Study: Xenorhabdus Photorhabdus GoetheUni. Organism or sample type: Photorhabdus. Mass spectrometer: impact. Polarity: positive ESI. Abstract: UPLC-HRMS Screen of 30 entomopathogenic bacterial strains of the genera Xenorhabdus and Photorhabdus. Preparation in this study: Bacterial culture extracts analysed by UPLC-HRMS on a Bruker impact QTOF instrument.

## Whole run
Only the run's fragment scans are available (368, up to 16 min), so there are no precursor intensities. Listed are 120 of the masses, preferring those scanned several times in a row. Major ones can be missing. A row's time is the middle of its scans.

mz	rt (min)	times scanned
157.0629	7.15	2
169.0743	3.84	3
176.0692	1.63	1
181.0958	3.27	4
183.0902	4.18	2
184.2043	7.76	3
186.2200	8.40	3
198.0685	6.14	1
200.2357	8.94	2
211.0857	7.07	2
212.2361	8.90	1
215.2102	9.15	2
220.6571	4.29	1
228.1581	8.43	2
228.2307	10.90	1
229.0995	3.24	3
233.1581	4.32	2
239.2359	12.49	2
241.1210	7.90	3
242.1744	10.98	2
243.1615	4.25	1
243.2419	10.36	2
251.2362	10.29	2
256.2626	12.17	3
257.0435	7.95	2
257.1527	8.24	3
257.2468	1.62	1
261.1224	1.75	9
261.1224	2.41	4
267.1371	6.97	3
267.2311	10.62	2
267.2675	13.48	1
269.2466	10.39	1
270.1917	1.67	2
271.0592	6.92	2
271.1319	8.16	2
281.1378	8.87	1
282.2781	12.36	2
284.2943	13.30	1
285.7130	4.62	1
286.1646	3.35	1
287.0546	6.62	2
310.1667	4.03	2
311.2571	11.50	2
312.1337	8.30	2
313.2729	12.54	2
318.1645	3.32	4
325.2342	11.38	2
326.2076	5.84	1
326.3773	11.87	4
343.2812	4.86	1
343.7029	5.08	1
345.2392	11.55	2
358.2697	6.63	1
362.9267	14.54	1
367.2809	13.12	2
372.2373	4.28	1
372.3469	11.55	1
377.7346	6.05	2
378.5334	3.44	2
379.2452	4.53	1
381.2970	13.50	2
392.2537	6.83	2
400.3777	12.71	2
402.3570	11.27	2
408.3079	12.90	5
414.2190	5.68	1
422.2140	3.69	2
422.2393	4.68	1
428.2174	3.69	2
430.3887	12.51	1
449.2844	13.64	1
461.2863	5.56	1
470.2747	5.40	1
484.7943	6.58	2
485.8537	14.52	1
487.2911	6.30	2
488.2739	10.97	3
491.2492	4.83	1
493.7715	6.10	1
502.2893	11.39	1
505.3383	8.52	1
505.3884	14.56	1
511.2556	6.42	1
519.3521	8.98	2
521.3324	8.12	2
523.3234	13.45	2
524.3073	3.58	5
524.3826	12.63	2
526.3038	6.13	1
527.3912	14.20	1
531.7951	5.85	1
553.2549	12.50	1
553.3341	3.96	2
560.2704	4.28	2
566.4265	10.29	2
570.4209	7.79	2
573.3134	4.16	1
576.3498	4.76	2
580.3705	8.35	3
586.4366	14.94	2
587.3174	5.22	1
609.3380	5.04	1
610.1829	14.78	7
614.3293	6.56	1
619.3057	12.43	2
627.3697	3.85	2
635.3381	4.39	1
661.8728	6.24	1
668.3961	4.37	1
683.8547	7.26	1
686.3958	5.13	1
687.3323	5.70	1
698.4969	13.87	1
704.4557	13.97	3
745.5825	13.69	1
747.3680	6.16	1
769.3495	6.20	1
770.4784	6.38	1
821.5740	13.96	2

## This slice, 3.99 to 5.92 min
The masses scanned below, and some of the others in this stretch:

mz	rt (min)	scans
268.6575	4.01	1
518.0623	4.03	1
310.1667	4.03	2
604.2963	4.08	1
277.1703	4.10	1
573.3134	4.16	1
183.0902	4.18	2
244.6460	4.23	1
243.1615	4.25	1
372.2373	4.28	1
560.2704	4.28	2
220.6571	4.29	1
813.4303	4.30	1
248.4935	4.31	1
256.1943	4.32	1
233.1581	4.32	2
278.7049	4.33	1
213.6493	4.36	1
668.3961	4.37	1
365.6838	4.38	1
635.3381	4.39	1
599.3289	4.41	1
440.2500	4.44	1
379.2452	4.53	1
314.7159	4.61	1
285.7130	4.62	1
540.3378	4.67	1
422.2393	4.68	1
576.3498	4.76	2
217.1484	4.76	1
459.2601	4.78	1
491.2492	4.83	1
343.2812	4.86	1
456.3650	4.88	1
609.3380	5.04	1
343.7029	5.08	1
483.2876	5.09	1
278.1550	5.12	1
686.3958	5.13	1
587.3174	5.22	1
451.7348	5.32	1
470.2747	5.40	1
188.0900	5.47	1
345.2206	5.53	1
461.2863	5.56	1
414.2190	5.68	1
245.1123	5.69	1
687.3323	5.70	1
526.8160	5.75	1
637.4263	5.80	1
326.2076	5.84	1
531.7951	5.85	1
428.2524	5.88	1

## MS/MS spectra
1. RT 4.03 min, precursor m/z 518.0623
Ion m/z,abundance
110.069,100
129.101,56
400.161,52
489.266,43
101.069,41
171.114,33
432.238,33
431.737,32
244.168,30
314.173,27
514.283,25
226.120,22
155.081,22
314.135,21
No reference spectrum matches. Formula: undetermined. By mass alone: 101.069 C4H9N2O+.

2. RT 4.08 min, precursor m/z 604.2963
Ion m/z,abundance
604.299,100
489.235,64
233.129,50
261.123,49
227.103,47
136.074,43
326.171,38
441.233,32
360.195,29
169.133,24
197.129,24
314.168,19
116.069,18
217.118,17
[M+H]+ of C29H41N5O9; probably beta-casochemotide-1, CC(C)C(NC(=O)C1CCCN1C(=O)C(N)Cc1ccc(O)cc1)C(=O)NC(CCC(=O)O)C(=O)N1CCCC1C(=O)O or a near isomer. Confidence 0.71. Class: Polypeptides.
Fragment ions: 604.299: C29H42N5O9+ (precursor); 489.235: C24H33N4O7+; 314.168: C14H24N3O5+; 169.133: C9H17N2O+; 136.074: C8H10NO+; 116.069: C5H10NO2+

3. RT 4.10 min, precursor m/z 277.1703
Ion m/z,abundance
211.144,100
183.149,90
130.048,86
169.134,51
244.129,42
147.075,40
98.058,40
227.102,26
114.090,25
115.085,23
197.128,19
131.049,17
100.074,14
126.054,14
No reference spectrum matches. Formula: undetermined. By mass alone: 169.134 C9H17N2O+, 115.085 C5H11N2O+.

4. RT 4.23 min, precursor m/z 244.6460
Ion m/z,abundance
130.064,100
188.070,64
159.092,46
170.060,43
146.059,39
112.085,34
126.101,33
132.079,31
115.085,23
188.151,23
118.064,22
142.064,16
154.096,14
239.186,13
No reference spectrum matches. Formula: undetermined.

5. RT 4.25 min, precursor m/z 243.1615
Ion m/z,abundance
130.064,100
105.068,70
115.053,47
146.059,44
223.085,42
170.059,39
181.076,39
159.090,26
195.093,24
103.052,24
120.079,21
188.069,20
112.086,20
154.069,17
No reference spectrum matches. Formula: undetermined.

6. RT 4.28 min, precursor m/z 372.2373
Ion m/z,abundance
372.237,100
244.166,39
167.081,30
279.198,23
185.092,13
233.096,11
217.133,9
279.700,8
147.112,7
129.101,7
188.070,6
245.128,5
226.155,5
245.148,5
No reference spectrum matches. Formula: undetermined.

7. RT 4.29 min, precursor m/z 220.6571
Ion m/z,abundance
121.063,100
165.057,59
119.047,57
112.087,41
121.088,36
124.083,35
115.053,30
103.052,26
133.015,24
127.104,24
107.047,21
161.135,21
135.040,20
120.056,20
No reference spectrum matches. Formula: undetermined.

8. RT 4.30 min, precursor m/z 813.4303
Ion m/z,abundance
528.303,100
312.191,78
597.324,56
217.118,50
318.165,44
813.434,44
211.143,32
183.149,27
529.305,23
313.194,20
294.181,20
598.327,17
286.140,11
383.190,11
Ion C36H61N8O13+, likely [M+H]+ of C36H60N8O13; structure open. Confidence 0.81.
Fragment ions: 813.434: C36H61N8O13+ (precursor); 211.143: C11H19N2O2+; 183.149: C10H19N2O+

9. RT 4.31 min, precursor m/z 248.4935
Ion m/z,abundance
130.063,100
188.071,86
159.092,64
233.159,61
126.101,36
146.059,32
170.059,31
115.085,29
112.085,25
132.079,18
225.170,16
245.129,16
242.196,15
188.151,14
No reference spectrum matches. Formula: undetermined.

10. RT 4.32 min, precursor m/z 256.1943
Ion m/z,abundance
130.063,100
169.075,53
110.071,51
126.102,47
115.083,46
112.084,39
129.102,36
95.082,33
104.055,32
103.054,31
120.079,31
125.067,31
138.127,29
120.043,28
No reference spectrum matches. Formula: undetermined.

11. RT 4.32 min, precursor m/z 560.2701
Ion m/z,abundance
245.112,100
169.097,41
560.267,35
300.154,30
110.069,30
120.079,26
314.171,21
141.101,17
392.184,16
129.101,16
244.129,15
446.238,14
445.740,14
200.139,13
[M+H]+ of C27H37N5O8; a weak lead is CC(N)C(=O)N1CCCC1C(=O)NC(Cc1ccccc1)C(=O)N1CCCC1C(=O)NC(CCC(=O)O)C(=O)O or something close to it. Confidence 0.63. Class: Polypeptides. This scan alone may not settle the call.
Fragment ions: 560.267: C27H38N5O8+ (precursor); 446.238: C22H32N5O5+; 392.184: C24H26NO4+; 169.097: C8H13N2O2+; 141.101: C7H13N2O+; 129.101: C6H13N2O+; 120.079: C8H10N+; 110.069: C5H8N3+

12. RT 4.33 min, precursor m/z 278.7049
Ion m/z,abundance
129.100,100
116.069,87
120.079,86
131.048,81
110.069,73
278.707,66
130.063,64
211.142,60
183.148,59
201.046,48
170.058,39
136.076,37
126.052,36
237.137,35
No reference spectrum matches. Formula: undetermined.

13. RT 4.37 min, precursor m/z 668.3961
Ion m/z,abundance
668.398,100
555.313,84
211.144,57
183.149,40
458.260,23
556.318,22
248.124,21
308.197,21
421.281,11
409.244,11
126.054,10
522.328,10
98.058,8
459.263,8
[M+H]+ of C31H53N7O9; a weak lead is CCC(C)C(N)C(=O)N1CCCC1C(=O)N1CCCC1C(=O)NC(CC(C)C)C(=O)NC(C(=O)NC(CCC(N)=O)C(=O)O)C(C)O or something close to it. Confidence 0.52. Class: Polypeptides.
Fragment ions: 668.398: C31H54N7O9+ (precursor); 421.281: C22H37N4O4+; 409.244: C20H33N4O5+; 183.149: C10H19N2O+; 126.054: C6H8NO2+; 98.058: C5H8NO+
Possible structures for C31H53N7O9 [M+H]+ (probability): CCC(C)C(N)C(=O)N1CCCC1C(=O)N1CCCC1C(=O)NC(CC(C)C)C(=O)NC(C(=O)NC(CCC(N)=O)C(=O)O)C(C)O (0.37); CCC(C)C(N)C(=O)N1CCCC1C(=O)N1CCCC1C(=O)NC(C(=O)NC(C(=O)NC(CCC(N)=O)C(=O)O)C(C)O)C(C)CC (in silico) (0.03); other (0.60)

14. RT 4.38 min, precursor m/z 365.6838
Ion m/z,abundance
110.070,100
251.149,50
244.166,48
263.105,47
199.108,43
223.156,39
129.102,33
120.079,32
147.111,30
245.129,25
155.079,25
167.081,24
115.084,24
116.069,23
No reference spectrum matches. Formula: undetermined. By mass alone: 129.102 C6H13N2O+, 116.069 C5H10NO2+, 115.084 C5H11N2O+.

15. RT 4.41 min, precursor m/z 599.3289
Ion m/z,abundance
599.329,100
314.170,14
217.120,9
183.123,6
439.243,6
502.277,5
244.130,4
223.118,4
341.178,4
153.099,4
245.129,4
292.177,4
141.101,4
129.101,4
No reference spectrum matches. Formula: undetermined.

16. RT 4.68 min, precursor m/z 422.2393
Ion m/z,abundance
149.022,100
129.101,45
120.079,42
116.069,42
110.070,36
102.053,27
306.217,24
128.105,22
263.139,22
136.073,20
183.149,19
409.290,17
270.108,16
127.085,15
Best ion formula, uncertain: C20H32N5O5+. The call may need more than this one scan. Confidence 0.52.
Fragment ions: 306.217: C17H28N3O2+; 270.108: C11H16N3O5+; 183.149: C10H19N2O+; 149.022: C8H5O3+; 136.073: C8H10NO+; 129.101: C6H13N2O+; 128.105: C7H14NO+; 127.085: C6H11N2O+; 120.079: C8H10N+; 116.069: C5H10NO2+; 110.070: C5H8N3+; 102.053: C4H8NO2+

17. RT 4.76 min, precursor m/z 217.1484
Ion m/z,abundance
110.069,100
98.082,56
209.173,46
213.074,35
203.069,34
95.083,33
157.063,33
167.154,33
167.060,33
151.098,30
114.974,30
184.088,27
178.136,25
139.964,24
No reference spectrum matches. Formula: undetermined. By mass alone: 167.154 C10H19N2+.

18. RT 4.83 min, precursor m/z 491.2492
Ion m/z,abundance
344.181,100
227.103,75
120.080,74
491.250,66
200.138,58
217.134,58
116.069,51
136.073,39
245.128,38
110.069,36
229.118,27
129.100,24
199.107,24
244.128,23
Ion C24H35N4O7+, likely [M+H]+ of C24H34N4O7; structure open. This scan alone may not settle the call. Confidence 0.77.
Fragment ions: 491.250: C24H35N4O7+ (precursor); 244.128: C10H18N3O4+; 217.134: C13H17N2O+; 200.138: C9H18N3O2+; 199.107: C9H15N2O3+; 136.073: C8H10NO+; 129.100: C6H13N2O+; 120.080: C8H10N+; 116.069: C5H10NO2+; 110.069: C5H8N3+
Possible structures for C24H34N4O7 [M+H]+ (probability): CC(C)C(NC(=O)C(CCC(=O)O)NC(=O)C1CCCN1C(=O)C(N)Cc1ccccc1)C(=O)O (in silico) (0.16); other (0.84)

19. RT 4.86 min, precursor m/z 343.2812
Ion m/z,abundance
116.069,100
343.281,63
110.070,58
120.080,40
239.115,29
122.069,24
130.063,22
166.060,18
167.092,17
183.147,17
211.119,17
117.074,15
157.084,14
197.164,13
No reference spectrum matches. Formula: undetermined. By mass alone: 116.069 C5H10NO2+.

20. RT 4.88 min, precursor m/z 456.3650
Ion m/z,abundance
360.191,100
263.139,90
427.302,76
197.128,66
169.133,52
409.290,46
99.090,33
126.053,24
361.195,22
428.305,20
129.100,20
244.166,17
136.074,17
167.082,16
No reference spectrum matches. Formula: undetermined. By mass alone: 99.090 C5H11N2+.

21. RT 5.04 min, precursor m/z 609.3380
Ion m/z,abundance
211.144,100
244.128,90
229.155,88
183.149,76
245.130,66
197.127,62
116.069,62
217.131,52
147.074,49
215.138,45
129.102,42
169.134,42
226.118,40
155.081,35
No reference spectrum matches. Formula: undetermined. By mass alone: 116.069 C5H10NO2+.

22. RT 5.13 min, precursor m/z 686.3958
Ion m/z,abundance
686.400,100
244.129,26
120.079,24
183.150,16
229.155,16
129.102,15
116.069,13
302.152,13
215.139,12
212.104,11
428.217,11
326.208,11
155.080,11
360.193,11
Ion C33H52N9O7+, likely [M+H]+ of C33H51N9O7; structure open. This scan alone may not settle the call. Confidence 0.73.
Fragment ions: 686.400: C33H52N9O7+ (precursor); 212.104: C14H14NO+; 183.150: C10H19N2O+; 155.080: C7H11N2O2+; 129.102: C6H13N2O+; 120.079: C8H10N+; 116.069: C5H10NO2+
Possible structures for C33H51N9O7 [M+H]+ (probability): CCC(C)C(NC(=O)C1CCCN1C(=O)C(Cc1ccccc1)NC(=O)C1CCCN1C(=O)CNC(=O)C(N)CCCNC(=N)N)C(=O)O (0.34); other (0.66)

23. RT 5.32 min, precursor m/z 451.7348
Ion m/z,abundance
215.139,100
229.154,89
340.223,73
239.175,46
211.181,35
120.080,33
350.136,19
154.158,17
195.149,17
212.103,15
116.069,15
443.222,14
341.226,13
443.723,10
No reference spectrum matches. Formula: undetermined. By mass alone: 154.158 C10H20N+, 116.069 C5H10NO2+.

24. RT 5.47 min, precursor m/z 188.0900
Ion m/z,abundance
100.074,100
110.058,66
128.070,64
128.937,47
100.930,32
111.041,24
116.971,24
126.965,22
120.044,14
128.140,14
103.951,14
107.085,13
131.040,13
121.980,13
Best ion formula, uncertain: C8H14NO4+.

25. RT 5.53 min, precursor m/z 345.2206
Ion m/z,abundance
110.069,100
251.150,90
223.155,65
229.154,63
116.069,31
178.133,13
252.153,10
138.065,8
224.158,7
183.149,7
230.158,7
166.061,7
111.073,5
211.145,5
Probably not a sample metabolite as such: magnesium adduct ion, MgC13H34N2O5Na+. Confidence 0.51.

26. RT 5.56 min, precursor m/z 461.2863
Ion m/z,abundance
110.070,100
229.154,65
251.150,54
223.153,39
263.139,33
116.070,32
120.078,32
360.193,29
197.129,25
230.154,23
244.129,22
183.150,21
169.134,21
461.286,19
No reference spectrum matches. Formula: undetermined. By mass alone: 169.134 C9H17N2O+, 116.070 C5H10NO2+.

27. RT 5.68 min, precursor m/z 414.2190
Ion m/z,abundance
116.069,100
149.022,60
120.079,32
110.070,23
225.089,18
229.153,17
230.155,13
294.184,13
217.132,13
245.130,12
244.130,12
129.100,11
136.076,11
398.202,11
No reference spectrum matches. Ranked ion formulas (unconfirmed): C23H32N3O2S+ 0.20. By mass alone: 116.069 C5H10NO2+.

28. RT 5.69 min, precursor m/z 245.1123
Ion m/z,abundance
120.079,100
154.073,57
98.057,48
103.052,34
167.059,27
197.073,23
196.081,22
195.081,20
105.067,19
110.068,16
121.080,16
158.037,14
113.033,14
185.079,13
Best ion formula, uncertain: C10H17N2O5+. The call may need more than this one scan. Confidence 0.60.
Fragment ions: 185.079: C9H13O4+ (loss of CH4N2O); 120.079: C8H10N+; 113.033: C4H5N2O2+; 105.067: C8H9+; 103.052: C8H7+; 98.057: C5H8NO+

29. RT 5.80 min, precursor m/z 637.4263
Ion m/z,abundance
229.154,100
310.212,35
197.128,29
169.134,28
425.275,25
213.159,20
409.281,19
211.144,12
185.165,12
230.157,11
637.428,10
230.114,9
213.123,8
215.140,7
Ion C32H57N6O7+, likely [M+H]+ of C32H56N6O7; structure open. Confidence 0.84.
Fragment ions: 637.428: C32H57N6O7+ (precursor); 425.275: C21H37N4O5+; 409.281: C21H37N4O4+; 230.114: C14H16NO2+; 215.140: C15H19O+; 197.128: C10H17N2O2+; 185.165: C10H21N2O+; 169.134: C9H17N2O+

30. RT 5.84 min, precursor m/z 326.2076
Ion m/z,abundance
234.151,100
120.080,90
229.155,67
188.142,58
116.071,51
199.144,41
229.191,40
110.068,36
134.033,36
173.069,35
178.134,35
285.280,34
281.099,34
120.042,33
Best ion formula, uncertain: C16H28N3O4+. The call may need more than this one scan. Confidence 0.53.
Fragment ions: 229.191: C12H25N2O2+ (loss of C4H3NO2); 188.142: C13H18N+; 173.069: C10H9N2O+; 134.033: C6H4N3O+; 120.080: C8H10N+; 120.042: C7H6NO+; 116.071: C5H10NO2+

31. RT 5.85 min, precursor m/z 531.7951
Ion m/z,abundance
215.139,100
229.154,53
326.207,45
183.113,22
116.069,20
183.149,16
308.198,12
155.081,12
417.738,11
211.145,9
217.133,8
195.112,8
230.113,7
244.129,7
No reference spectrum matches. Formula: undetermined. By mass alone: 116.069 C5H10NO2+.

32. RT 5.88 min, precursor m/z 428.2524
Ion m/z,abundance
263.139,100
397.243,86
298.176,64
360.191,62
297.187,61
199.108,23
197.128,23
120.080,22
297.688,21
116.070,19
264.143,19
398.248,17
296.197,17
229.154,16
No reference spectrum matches. Formula: undetermined. Neutral losses: C5H8 to 360.191. By mass alone: 116.070 C5H10NO2+.

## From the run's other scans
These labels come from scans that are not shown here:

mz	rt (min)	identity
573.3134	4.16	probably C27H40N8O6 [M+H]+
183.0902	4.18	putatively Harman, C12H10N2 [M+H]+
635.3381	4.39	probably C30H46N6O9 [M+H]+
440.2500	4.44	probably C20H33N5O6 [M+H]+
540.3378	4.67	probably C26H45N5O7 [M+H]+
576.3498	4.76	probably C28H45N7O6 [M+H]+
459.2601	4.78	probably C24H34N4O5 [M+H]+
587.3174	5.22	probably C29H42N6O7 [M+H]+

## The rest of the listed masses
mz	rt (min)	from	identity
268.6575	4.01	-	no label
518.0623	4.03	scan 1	no label
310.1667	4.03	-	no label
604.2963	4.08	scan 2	likely beta-casochemotide-1 or an isomer, C29H41N5O9 [M+H]+
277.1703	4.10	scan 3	no label
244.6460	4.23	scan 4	no label
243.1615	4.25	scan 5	no label
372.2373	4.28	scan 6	no label
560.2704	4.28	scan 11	tentatively CC(N)C(=O)N1CCCC1C(=O)NC(Cc1ccccc1)C(=O)N1CCCC1C(=O)NC(CCC(=O)O)C(=O)O or an isomer, C27H37N5O8 [M+H]+
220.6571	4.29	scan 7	no label
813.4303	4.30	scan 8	probably C36H60N8O13 [M+H]+
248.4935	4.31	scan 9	no label
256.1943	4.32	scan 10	no label
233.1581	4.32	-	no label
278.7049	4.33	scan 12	no label
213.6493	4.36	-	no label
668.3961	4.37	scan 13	tentatively CCC(C)C(N)C(=O)N1CCCC1C(=O)N1CCCC1C(=O)NC(CC(C)C)C(=O)NC(C(=O)NC(CCC(N)=O)C(=O)O)C(C)O or an isomer, C31H53N7O9 [M+H]+
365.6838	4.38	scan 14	no label
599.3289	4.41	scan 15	no label
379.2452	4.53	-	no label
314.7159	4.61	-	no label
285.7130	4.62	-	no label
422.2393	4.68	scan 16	tentatively C20H32N5O5+
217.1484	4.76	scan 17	no label
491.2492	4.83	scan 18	probably C24H34N4O7 [M+H]+
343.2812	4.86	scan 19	no label
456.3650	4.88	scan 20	no label
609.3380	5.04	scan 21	no label
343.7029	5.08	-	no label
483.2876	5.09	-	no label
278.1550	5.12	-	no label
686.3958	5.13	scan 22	probably C33H51N9O7 [M+H]+
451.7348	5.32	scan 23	no label
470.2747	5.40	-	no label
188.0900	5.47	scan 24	tentatively C8H14NO4+
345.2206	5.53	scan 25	probably a magnesium adduct ion
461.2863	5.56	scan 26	no label
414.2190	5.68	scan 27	no label
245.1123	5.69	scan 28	tentatively C10H17N2O5+
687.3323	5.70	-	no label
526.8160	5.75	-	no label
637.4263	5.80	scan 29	probably C32H56N6O7 [M+H]+
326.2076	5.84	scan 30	tentatively C16H28N3O4+
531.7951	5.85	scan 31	no label
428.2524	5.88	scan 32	no label